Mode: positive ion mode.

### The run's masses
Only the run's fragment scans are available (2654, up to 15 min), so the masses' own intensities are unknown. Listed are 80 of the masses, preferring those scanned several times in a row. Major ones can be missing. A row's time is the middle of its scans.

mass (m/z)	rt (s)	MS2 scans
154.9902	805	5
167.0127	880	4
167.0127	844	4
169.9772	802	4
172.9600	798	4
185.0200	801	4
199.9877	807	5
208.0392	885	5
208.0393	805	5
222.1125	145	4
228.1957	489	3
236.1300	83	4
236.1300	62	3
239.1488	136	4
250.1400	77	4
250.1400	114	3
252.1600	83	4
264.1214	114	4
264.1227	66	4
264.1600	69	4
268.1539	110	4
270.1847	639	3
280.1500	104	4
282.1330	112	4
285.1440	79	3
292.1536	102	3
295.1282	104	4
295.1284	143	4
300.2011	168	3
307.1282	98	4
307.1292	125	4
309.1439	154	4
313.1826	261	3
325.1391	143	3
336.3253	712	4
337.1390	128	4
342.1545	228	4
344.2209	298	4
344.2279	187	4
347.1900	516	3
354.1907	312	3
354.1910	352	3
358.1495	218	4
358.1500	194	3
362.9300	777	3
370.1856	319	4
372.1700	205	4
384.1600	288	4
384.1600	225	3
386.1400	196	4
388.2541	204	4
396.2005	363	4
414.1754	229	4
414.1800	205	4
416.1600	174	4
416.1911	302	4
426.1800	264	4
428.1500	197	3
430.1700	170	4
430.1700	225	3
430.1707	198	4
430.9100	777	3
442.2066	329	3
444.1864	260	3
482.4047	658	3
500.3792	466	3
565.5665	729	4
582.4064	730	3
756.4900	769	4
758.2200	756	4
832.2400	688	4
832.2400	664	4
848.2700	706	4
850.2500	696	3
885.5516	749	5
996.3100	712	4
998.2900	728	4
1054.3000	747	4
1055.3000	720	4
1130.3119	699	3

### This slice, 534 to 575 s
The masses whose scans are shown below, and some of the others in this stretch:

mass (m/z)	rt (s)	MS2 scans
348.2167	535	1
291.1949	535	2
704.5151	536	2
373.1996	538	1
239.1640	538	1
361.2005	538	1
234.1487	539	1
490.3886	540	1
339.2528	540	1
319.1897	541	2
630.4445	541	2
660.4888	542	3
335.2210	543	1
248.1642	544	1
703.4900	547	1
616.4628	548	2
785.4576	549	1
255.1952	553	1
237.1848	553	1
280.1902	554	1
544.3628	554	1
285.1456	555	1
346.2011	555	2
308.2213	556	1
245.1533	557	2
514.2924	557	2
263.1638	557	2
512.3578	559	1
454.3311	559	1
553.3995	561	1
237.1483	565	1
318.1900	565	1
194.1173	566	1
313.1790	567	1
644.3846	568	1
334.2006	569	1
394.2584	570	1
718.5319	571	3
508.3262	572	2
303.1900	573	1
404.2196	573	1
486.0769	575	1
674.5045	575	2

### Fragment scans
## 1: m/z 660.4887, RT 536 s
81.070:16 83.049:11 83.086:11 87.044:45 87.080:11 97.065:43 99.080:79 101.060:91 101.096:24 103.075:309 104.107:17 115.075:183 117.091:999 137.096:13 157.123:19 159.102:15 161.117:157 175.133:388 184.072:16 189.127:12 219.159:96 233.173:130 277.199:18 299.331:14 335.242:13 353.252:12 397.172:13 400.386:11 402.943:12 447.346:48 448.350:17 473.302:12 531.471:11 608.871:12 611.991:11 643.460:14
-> Ion C32H70NO12+, likely [M+NH4]+ of C32H66O12; structure open.
Possible structures for C32H66O12 [M+NH4]+ (probability):
- 0.08 CC(O)COC(C)COC(C)COC(C)COC(C)COC(C)COC(C)COC(C)COC(C)COC(C)COCCO (in silico)
- 0.06 CC(CO)OCC(C)OCC(C)OCC(C)OCC(C)OCC(C)OCC(C)OCC(C)OCC(C)OCC(C)OCCO (in silico)
- 0.04 CCOCC(O)COC(C)COC(C)COC(C)COC(C)COC(C)COC(C)COC(C)COC(C)COC(C)CO
- 0.82 not listed

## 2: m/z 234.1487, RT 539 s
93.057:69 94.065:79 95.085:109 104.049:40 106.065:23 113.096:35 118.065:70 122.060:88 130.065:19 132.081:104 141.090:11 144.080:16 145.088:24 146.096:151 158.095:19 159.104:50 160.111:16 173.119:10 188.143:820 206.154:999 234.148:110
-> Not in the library, but it fragments like fusaric acid (CCCCc1ccc(C(=O)O)nc1) offset by +54.0470 = +C4H6. Formula C14H19NO2, [M+H]+. The scaffold is a hypothesis.

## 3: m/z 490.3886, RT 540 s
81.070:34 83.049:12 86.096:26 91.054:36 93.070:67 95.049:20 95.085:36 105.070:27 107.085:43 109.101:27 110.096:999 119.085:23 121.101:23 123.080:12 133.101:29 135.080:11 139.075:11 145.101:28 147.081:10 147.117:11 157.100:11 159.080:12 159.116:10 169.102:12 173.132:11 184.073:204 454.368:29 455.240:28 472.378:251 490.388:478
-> Composition C30H52NO4+; not identified further.

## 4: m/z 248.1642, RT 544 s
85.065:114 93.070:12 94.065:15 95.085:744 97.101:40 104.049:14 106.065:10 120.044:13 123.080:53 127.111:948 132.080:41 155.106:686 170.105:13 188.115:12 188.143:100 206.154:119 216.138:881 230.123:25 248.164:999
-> Ion C15H22NO2+, likely [M+H]+ of C15H21NO2; structure open.

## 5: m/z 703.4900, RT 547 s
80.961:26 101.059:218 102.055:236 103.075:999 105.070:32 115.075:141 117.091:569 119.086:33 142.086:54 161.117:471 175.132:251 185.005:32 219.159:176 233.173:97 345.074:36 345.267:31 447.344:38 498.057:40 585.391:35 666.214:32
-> Formula candidates: C40H67N2O8+, score 0.18. Small ions: 161.117 C8H17O3+, 117.091 C6H13O2+, 103.075 C5H11O2+, 102.055 C4H8NO2+, 101.059 C5H9O2+.

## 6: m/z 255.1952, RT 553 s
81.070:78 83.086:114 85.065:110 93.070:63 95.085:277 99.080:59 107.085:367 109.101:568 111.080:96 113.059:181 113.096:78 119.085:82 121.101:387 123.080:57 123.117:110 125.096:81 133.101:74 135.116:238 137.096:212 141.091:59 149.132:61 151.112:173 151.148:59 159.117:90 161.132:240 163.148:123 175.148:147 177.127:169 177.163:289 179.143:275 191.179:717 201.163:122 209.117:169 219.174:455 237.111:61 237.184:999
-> Composition C15H27O3+; not identified further.

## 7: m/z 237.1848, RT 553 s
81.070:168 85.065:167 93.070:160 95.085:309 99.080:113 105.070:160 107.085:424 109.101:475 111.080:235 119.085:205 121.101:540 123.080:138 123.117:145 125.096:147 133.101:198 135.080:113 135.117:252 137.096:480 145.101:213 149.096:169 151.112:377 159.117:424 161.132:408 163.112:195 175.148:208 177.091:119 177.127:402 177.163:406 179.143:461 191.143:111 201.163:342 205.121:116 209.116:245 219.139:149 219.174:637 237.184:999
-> Composition C15H25O2+; not identified further. Likely class: Prenol lipids.

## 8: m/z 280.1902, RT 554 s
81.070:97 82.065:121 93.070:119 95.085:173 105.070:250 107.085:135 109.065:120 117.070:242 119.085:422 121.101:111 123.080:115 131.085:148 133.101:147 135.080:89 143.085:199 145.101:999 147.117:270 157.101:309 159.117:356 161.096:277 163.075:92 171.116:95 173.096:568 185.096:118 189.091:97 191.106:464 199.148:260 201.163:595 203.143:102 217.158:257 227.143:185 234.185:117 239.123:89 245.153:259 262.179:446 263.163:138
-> Composition C16H26NO3+; not identified further.

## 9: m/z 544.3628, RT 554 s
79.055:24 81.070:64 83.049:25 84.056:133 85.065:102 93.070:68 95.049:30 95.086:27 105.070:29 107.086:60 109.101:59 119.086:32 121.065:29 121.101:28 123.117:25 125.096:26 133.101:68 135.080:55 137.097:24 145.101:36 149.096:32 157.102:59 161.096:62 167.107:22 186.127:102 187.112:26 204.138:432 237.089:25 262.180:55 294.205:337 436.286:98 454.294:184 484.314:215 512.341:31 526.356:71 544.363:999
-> Best ion formula, uncertain: C32H50NO6+.

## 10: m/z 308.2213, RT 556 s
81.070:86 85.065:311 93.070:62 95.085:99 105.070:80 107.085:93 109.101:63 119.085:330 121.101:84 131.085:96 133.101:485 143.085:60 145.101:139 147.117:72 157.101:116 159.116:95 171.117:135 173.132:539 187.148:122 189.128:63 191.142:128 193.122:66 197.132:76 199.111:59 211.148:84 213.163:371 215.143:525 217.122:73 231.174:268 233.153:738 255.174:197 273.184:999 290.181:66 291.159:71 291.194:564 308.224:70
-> Ion C18H30NO3+, likely [M+NH4]+ of C18H26O3; structure open.

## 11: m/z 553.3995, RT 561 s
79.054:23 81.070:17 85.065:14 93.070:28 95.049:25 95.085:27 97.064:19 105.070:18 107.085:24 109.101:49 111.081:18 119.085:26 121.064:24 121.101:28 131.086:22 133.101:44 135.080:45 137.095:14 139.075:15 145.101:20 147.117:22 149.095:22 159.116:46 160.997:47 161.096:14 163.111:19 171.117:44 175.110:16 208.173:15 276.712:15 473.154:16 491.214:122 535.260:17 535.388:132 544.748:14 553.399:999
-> Best ion formula, uncertain: C34H53N2O4+.

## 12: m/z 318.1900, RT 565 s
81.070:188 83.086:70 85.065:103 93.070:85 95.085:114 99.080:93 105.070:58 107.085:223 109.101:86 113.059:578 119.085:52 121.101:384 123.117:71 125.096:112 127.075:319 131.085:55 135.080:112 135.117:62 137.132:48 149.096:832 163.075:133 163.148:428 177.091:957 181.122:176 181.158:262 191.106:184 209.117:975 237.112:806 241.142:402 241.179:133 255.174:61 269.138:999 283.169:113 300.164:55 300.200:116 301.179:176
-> Ion C15H28NO6+, likely [M+NH4]+ of C15H24O6; structure open.

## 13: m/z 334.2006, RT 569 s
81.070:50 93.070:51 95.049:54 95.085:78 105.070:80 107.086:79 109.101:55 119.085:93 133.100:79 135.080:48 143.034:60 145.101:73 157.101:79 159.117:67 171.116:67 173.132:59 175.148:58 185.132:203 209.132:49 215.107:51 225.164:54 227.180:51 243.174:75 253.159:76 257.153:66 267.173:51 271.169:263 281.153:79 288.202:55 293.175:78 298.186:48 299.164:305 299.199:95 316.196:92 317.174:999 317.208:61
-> Ion C19H28NO4+, likely [M+NH4]+ of C19H24O4; structure open.

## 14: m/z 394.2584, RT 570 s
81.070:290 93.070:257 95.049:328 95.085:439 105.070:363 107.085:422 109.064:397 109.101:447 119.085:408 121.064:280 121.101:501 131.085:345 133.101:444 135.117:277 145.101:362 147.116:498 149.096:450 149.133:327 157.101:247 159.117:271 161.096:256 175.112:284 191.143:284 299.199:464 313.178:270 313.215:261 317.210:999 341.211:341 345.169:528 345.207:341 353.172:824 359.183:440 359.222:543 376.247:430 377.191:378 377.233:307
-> Composition C22H36NO5+; not identified further.

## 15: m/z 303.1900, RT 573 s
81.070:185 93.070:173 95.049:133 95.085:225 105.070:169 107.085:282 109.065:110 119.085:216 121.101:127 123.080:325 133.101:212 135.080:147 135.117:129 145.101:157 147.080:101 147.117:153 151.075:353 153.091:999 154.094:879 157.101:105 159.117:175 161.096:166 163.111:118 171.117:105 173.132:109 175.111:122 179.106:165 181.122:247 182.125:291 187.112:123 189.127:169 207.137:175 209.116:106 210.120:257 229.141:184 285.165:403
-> Small ions: 133.101 C10H13+, 123.080 C8H11O+, 119.085 C9H11+, 107.085 C8H11+, 95.085 C7H11+.

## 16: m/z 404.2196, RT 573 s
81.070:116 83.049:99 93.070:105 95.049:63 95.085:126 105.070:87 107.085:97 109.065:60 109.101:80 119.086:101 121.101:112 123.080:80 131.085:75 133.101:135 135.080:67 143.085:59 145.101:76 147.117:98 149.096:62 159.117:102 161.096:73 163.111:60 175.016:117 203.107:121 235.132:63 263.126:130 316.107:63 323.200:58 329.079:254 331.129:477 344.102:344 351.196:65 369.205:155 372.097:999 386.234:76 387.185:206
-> Best ion formula, uncertain: C21H35KNO4+. Another ion of the same compound would help confirm this.

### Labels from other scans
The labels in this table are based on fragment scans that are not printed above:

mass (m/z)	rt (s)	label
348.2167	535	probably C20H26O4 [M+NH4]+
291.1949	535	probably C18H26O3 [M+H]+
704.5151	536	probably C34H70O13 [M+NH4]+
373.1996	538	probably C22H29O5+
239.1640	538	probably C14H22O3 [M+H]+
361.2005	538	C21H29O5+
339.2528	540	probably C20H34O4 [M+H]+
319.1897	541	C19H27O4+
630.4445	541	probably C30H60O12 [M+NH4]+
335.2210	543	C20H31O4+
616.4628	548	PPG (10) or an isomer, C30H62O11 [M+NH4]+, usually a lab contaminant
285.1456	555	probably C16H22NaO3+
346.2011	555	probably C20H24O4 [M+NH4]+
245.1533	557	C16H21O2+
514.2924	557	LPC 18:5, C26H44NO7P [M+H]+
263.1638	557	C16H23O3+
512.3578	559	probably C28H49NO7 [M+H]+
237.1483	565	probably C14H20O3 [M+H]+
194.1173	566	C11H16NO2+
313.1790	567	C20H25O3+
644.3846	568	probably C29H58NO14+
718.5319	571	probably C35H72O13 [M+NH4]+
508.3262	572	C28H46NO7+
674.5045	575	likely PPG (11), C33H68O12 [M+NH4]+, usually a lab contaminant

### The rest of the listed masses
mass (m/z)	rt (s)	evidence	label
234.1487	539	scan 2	probably C14H19NO2 [M+H]+
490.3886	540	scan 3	C30H52NO4+
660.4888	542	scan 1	probably C32H66O12 [M+NH4]+
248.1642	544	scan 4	probably C15H21NO2 [M+H]+
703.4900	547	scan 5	unknown
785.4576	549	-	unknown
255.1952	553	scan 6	C15H27O3+
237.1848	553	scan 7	C15H25O2+
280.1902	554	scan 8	C16H26NO3+
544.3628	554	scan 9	tentatively C32H50NO6+
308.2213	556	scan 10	probably C18H26O3 [M+NH4]+
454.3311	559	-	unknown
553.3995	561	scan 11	tentatively C34H53N2O4+
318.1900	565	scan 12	probably C15H24O6 [M+NH4]+
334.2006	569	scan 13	probably C19H24O4 [M+NH4]+
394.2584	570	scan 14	C22H36NO5+
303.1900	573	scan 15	unknown
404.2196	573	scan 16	tentatively C21H35KNO4+
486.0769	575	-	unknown